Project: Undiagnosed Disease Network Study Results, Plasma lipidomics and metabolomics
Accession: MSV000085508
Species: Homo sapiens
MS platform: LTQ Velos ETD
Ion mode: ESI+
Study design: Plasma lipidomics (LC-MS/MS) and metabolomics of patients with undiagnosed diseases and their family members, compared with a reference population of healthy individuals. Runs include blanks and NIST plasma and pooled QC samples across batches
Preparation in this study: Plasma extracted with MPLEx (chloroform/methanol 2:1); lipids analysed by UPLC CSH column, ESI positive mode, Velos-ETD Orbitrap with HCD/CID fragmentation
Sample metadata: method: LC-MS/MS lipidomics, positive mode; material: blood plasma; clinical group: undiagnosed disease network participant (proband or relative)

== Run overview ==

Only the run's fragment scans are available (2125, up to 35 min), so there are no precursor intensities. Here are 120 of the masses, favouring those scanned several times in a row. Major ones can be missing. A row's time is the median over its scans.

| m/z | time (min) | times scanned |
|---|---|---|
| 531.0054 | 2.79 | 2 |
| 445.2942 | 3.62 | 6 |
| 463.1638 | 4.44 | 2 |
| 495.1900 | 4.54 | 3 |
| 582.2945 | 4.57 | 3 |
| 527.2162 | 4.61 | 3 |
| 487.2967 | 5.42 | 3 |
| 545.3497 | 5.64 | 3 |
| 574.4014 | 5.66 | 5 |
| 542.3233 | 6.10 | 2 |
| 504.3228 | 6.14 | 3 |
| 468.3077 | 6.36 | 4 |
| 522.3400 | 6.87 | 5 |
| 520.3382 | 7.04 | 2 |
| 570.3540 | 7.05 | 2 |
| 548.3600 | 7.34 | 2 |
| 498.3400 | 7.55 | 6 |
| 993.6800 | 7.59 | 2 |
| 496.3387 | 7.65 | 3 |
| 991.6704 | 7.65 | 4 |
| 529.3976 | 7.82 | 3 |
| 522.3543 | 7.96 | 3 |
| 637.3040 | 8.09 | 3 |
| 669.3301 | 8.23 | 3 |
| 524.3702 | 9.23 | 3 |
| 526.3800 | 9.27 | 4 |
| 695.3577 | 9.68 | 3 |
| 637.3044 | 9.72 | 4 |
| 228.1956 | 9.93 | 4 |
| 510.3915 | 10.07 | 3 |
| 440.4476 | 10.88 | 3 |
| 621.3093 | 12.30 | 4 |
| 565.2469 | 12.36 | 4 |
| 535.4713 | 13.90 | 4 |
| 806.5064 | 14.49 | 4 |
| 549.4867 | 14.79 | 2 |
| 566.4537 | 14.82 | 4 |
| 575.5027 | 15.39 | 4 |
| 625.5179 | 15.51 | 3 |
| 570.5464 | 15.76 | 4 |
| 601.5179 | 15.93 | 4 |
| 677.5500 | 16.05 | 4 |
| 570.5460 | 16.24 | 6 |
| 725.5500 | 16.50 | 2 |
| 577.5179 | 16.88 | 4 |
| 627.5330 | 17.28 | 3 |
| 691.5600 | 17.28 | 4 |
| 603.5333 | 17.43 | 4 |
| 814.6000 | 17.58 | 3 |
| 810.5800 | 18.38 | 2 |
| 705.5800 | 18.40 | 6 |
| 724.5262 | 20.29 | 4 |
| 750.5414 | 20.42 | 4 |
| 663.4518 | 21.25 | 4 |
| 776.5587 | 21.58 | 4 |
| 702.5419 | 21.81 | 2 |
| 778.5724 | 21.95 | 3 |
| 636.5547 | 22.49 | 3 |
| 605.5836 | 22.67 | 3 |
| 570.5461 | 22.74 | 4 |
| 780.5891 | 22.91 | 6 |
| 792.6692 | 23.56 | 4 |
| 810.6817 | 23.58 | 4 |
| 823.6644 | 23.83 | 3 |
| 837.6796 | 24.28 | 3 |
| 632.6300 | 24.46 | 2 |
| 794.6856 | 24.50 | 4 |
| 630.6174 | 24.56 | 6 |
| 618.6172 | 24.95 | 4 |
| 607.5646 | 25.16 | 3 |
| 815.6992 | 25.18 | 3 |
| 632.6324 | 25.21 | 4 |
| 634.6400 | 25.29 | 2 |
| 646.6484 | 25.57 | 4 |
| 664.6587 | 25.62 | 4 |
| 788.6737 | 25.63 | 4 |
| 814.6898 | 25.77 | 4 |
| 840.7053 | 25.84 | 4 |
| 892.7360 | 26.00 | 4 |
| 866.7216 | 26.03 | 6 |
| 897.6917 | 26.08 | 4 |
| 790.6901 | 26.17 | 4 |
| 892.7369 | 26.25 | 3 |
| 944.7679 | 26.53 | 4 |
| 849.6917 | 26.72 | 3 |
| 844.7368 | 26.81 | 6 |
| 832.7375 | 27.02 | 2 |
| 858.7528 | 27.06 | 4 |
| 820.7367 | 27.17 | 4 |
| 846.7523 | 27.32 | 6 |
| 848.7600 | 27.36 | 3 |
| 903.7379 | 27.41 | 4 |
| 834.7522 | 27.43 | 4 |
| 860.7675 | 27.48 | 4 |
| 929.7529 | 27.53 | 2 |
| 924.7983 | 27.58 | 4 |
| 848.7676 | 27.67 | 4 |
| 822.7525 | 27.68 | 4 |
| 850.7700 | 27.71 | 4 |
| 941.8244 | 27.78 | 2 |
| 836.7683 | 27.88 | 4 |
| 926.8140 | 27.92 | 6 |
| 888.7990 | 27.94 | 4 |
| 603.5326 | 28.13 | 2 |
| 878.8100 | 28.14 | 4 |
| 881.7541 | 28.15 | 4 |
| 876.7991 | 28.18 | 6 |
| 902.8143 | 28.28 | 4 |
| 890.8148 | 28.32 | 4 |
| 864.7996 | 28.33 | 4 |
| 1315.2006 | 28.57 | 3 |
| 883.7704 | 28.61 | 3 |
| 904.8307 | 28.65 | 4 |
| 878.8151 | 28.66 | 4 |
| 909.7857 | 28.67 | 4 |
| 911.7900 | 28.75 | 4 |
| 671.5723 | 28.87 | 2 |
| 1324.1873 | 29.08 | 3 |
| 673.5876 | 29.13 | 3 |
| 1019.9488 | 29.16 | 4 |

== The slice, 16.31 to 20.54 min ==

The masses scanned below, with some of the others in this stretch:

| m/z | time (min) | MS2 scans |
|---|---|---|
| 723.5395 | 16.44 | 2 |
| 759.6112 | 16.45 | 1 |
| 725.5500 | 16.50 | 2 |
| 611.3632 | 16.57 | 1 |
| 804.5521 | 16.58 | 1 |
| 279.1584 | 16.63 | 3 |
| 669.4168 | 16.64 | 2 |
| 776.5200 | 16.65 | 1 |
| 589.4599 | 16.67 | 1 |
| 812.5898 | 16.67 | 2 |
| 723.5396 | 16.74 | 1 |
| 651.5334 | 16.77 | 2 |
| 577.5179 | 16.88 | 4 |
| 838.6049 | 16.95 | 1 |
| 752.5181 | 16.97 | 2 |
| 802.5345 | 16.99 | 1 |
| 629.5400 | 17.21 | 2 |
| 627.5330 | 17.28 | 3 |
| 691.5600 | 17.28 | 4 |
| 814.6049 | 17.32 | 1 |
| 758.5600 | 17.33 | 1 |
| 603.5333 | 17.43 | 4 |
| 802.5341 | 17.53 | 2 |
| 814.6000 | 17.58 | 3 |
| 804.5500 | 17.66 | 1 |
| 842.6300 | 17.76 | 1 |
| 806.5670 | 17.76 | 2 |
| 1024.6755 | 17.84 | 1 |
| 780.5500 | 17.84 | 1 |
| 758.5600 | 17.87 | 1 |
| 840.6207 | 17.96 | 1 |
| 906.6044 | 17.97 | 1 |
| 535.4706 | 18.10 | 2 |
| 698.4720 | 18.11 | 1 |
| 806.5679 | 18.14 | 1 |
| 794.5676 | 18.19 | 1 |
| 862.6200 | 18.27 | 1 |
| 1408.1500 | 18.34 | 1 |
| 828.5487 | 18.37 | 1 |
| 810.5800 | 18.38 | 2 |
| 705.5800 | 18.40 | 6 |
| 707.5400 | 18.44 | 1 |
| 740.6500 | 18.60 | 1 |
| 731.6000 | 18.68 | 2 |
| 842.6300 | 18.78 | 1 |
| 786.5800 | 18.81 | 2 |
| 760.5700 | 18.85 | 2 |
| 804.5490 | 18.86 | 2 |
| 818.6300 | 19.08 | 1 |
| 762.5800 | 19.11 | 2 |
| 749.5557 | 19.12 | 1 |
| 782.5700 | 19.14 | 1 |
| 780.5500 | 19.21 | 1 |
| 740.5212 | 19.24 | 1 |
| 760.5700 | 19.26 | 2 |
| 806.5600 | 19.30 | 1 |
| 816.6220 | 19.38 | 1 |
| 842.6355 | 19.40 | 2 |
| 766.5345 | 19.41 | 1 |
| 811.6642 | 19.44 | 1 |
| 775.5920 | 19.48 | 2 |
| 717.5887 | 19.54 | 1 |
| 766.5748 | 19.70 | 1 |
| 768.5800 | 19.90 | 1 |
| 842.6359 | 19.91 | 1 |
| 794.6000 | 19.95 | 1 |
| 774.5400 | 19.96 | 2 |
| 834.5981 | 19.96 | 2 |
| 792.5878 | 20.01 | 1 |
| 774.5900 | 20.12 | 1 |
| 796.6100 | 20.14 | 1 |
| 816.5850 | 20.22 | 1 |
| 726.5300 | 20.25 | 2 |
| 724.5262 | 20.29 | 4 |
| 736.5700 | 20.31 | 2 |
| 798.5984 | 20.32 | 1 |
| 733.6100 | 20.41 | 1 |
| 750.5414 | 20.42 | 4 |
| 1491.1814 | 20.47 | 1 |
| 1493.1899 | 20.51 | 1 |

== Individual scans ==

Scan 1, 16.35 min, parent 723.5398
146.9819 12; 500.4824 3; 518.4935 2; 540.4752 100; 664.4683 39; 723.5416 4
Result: A weak lead: SM 34:2;O2, C39H77N2O6P, [M+Na]+. Confidence 0.55.
Fragment ions: 723.5416 precursor | 664.4683 C36H68NNaO6P+ loss of C3H9N | 146.9819 C2H5NaO4P+

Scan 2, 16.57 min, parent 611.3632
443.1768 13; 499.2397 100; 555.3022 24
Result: Ion formula probably C40H52O3P+. Confidence 0.66.
Fragment ions: 555.3022 C36H44O3P+ loss of C4H8 | 499.2397 C32H36O3P+ loss of C8H16 | 443.1768 C28H28O3P+ loss of C12H24
Structure candidates for C40H51O3P [M+H]+, most likely first: CC(C)(C)c1ccc(OP(Oc2ccc(-c3ccccc3)cc2)Oc2ccc(C(C)(C)C)cc2C(C)(C)C)c(C(C)(C)C)c1 (in silico) (0.10) | not listed (0.90)

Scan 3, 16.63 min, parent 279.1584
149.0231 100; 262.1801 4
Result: C16H23O4+; most likely C16H22O4 as [M+H]+. No structure assigned. Confidence 0.89.
Fragment ions: 149.0231 C8H5O3+ loss of C8H18O
Structure candidates for C16H22O4 [M+H]+, most likely first: Diisobutyl phthalate, CC(C)COC(=O)c1ccccc1C(=O)OCC(C)C (0.29) | Dibutyl phthalate, CCCCOC(=O)c1ccccc1C(=O)OCCCC (0.07) | Octyl hydrogen phthalate, CCCCCCCCOC(=O)c1ccccc1C(=O)O (0.06) | not listed (0.58)

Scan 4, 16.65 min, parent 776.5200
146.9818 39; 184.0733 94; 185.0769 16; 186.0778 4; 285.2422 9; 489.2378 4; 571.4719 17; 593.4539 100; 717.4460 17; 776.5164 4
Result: Composition C42H76NNaO8P+; not identified further. Confidence 0.93.
Fragment ions: 776.5164 precursor | 717.4460 C39H67NaO8P+ loss of C3H9N | 571.4719 C37H63O4+ | 285.2422 C17H33O3+ | 146.9818 C2H5NaO4P+

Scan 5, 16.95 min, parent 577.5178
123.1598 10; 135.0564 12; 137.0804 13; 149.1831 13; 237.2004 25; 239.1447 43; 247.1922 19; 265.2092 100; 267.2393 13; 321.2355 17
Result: Composition C37H69O4+; not identified further. A better scan would help confirm this.

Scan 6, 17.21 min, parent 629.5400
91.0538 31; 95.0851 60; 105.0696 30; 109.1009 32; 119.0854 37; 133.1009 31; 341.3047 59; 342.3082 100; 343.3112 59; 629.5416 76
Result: Ion formula probably C41H71O4+. What was isolated is the M+2 isotope of that ion. Confidence 0.83.

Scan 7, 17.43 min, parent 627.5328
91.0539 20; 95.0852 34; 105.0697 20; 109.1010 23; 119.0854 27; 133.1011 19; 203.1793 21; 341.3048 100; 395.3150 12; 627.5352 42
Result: Ion formula probably C41H71O4+.
Fragment ions: 627.5352 precursor | 395.3150 C24H43O4+ | 341.3048 C21H41O3+ | 203.1793 C15H23+ | 133.1011 C10H13+ | 119.0854 C9H11+ | 109.1010 C8H13+ | 105.0697 C8H9+ | 95.0852 C7H11+ | 91.0539 C7H7+

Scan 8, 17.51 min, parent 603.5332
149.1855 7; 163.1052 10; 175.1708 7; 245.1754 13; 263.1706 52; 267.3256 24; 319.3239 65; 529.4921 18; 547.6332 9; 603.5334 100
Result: Ion formula probably C39H71O4+. Some main peaks are unassigned, so the spectrum may be mixed.

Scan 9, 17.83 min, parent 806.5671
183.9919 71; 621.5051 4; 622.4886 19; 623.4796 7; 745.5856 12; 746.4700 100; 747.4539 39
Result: Ion formula probably C46H81NO8P+. Some main peaks are unassigned, so the spectrum may be mixed.

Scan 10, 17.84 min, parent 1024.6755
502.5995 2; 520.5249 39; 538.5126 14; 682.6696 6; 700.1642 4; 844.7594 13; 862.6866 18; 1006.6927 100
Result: Ion formula probably C52H98NO18+. A better scan would help confirm this. Some main peaks are unassigned, so the spectrum may be mixed.

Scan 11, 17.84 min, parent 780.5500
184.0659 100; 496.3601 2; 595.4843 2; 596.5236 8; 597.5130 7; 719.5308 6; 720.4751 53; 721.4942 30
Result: Ion formula probably C42H80NNaO8P+.

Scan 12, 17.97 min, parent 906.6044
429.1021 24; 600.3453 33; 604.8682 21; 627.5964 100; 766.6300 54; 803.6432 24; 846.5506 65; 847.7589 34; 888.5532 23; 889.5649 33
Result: Ion formula probably C47H89NO13P+. This ion alone may not settle the call.

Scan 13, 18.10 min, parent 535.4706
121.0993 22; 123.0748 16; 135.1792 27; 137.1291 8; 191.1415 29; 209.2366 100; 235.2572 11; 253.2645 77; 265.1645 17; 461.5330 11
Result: Composition C34H63O4+; not identified further. A better scan would help confirm this. Some main peaks are unassigned, so the spectrum may be mixed.

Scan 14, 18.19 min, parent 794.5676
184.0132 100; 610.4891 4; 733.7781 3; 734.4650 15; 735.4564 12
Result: Ion formula probably C45H81NO8P+. A better scan would help confirm this. Confidence 0.83.

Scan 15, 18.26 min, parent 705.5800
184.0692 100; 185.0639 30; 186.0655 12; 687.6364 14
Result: Ion formula probably C40H82O7P+. A better scan would help confirm this.

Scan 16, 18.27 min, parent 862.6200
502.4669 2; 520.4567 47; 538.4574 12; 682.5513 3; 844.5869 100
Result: C46H88NO13+; most likely C46H87NO13 as [M+H]+. No structure assigned. A better scan would help confirm this. Confidence 0.71.
Fragment ions: 844.5869 C46H84O13+• | 520.4567 C29H62NO6+

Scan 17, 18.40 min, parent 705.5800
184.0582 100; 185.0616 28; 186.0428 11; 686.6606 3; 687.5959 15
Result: Ion formula probably C40H82O7P+. A better scan would help confirm this.

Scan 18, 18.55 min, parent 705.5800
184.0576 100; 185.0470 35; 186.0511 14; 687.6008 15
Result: Ion formula probably C40H82O7P+. A better scan would help confirm this.

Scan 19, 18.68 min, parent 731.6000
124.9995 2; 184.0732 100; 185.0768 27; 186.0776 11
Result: Composition C41H84N2O6P+; not identified further. Confidence 1.00. Likely class: Sphingolipids.
Fragment ions: 184.0732 C5H15NO4P+

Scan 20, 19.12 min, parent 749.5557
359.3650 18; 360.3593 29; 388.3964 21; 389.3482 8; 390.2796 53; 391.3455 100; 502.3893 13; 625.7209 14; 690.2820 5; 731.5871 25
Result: Ranked ion formulas (unconfirmed): C41H79N2NaO6P+ 0.40.

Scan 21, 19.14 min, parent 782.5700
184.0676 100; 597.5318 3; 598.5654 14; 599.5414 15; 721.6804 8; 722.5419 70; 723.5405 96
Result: Ion formula probably C44H81NO8P+. A better scan would help confirm this. Some main peaks are unassigned, so the spectrum may be mixed.

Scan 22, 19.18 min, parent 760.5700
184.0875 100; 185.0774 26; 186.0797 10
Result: Ion formula probably C45H78NO8+.
Fragment ions: 184.0875 C13H12O+•

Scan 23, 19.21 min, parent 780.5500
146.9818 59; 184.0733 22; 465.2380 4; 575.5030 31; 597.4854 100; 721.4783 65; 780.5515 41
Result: C42H80NNaO8P+; most likely C42H80NO8P as [M+Na]+. No structure assigned. Confidence 0.96. Likely class: Glycerophospholipids.
Fragment ions: 780.5515 precursor | 721.4783 C39H71NaO8P+ loss of C3H9N | 465.2380 C23H39NaO6P+ | 146.9818 C2H5NaO4P+

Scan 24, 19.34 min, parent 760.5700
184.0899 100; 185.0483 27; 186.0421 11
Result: Ion formula probably C45H78NO8+. A better scan would help confirm this.

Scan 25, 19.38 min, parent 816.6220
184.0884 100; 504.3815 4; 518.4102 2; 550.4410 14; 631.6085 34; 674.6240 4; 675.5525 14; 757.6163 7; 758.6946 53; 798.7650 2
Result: Ion formula probably C44H87N3O8P+. This ion alone may not settle the call.

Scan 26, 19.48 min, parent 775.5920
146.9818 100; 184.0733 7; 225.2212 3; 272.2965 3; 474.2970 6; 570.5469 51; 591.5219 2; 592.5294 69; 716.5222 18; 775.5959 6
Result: Ion formula probably C42H84N2O8P+. A better scan would help confirm this. Confidence 0.69.
Fragment ions: 775.5959 precursor | 716.5222 C39H75NO8P+ loss of C3H9N | 592.5294 C37H70NO4+ loss of C5H14NO4P | 570.5469 C35H72NO4+ | 474.2970 C24H45NO6P+ | 184.0733 C5H15NO4P+

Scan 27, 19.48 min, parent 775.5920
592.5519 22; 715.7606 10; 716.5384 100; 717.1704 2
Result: Ion formula probably C42H84N2O8P+. A better scan would help confirm this.

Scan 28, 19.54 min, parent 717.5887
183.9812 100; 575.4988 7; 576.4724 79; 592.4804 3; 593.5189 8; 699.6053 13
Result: Ion formula probably C40H82N2O6P+. A better scan would help confirm this.

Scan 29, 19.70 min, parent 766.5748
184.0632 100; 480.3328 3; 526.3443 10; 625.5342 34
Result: Ion formula probably C44H81NO7P+. A better scan would help confirm this.

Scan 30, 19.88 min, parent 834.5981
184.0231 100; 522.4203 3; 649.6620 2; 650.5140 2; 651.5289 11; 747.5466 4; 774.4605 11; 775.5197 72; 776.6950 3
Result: Probably PC 40:6, C48H84NO8P, as [M+H]+. A better scan would help confirm this. Confidence 0.76.
Fragment ions: 184.0231 C7H6NO5+

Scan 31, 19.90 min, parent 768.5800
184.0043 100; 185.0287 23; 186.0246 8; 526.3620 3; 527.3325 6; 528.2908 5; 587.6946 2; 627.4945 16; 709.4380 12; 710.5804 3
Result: Ion formula probably C44H81NO7P+. What was isolated is the M+2 isotope of that ion.

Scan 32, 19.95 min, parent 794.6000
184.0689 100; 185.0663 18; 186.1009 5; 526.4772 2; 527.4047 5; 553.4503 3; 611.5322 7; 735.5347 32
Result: Ion formula probably C46H85NO7P+. A better scan would help confirm this.

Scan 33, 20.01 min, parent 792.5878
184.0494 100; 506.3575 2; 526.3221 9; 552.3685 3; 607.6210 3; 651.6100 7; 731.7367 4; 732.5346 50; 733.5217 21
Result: Ion formula probably C46H83NO7P+. Confidence 0.82.
Fragment ions: 732.5346 C43H75NO6P+ loss of C3H8O

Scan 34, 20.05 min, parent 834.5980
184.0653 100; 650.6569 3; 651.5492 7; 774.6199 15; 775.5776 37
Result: Ion formula probably C48H85NO8P+. Confidence 0.60.

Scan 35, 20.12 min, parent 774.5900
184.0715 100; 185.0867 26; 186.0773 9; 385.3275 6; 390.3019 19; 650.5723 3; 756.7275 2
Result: Ion formula probably C43H83NO8P+. What was isolated is the M+2 isotope of that ion.

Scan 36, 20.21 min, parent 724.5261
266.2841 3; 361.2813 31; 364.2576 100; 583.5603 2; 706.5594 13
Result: Ion formula probably C41H75NO7P+.

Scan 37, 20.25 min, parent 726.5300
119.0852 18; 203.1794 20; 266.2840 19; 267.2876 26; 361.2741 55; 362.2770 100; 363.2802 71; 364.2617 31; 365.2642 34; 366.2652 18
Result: Low-mass fragments fit 119.0852 C9H11+.

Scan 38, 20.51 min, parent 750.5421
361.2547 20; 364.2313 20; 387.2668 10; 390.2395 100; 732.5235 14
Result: Probably PE 38:4, C43H78NO8P, as [M+H-H2O]+. Confidence 0.79.
Fragment ions: 390.2395 C19H37NO5P+

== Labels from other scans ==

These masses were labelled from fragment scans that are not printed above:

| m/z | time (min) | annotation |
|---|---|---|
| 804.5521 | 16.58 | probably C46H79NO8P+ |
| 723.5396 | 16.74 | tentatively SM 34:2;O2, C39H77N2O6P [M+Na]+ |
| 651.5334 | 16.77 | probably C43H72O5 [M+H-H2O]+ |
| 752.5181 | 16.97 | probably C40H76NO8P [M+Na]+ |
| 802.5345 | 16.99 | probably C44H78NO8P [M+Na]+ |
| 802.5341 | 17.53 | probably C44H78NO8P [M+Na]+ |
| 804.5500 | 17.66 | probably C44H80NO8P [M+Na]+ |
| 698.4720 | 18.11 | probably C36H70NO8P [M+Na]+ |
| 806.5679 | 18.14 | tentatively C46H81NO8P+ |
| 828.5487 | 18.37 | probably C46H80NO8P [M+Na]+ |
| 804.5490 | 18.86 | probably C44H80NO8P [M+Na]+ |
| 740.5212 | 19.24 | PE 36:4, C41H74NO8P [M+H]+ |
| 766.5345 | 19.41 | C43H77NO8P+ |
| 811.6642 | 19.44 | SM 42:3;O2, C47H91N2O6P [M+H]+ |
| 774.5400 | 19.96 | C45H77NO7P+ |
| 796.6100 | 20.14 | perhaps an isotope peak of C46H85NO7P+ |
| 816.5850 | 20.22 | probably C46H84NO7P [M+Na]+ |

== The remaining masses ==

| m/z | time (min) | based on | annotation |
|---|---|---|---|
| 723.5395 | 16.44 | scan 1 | tentatively SM 34:2;O2, C39H77N2O6P [M+Na]+ |
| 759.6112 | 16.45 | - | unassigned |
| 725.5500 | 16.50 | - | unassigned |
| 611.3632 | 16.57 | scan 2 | tentatively C40H52O3P+ |
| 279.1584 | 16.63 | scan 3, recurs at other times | probably C16H22O4 [M+H]+ (perhaps background, or a peak's tail) |
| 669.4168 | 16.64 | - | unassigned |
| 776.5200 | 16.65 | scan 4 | C42H76NNaO8P+ |
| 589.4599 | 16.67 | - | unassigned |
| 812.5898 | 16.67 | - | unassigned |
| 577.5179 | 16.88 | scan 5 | probably C37H69O4+ |
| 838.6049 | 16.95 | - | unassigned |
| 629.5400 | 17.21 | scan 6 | perhaps an isotope peak of C41H71O4+ |
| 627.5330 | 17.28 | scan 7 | tentatively C41H71O4+ |
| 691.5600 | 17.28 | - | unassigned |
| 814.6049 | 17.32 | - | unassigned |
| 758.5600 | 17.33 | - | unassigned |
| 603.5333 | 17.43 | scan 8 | tentatively C39H71O4+ (the spectrum may be mixed) |
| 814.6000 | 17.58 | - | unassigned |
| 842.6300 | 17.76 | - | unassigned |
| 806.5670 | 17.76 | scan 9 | tentatively C46H81NO8P+ (the spectrum may be mixed) |
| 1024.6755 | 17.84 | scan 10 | tentatively C52H98NO18+ (the spectrum may be mixed) |
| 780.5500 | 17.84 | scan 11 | tentatively C42H80NNaO8P+ |
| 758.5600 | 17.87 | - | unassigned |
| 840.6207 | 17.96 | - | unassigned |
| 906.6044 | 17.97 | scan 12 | tentatively C47H89NO13P+ |
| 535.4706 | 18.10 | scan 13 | probably C34H63O4+ (the spectrum may be mixed) |
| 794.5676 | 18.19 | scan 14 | tentatively C45H81NO8P+ |
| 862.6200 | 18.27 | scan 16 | probably C46H87NO13 [M+H]+ |
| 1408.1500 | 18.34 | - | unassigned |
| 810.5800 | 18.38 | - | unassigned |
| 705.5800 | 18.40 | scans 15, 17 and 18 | tentatively C40H82O7P+ |
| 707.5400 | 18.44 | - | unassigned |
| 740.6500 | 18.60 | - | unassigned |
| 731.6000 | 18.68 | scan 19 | C41H84N2O6P+ |
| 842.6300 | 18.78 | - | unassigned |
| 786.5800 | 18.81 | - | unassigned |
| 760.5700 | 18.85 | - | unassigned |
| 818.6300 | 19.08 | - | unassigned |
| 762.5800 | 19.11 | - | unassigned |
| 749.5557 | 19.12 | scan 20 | unassigned |
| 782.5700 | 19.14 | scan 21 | tentatively C44H81NO8P+ (the spectrum may be mixed) |
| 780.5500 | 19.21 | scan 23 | probably C42H80NO8P [M+Na]+ |
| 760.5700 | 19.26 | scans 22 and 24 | tentatively C45H78NO8+ |
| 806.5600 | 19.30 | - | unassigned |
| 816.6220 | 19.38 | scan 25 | tentatively C44H87N3O8P+ |
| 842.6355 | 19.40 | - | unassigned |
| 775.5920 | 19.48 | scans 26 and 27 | tentatively C42H84N2O8P+ |
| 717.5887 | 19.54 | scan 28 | tentatively C40H82N2O6P+ |
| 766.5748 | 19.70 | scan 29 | tentatively C44H81NO7P+ |
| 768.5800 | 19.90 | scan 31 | perhaps an isotope peak of C44H81NO7P+ |
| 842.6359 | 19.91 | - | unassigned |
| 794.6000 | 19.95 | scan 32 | tentatively C46H85NO7P+ |
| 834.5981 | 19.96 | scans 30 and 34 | likely PC 40:6, C48H84NO8P [M+H]+ |
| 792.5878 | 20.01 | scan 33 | tentatively C46H83NO7P+ |
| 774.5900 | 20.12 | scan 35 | perhaps an isotope peak of C43H83NO8P+ |
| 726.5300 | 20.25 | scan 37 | unassigned |
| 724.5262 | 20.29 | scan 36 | tentatively C41H75NO7P+ |
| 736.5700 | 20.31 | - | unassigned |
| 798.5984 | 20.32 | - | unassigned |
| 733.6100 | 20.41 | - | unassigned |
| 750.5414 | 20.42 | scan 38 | likely PE 38:4, C43H78NO8P [M+H-H2O]+ |
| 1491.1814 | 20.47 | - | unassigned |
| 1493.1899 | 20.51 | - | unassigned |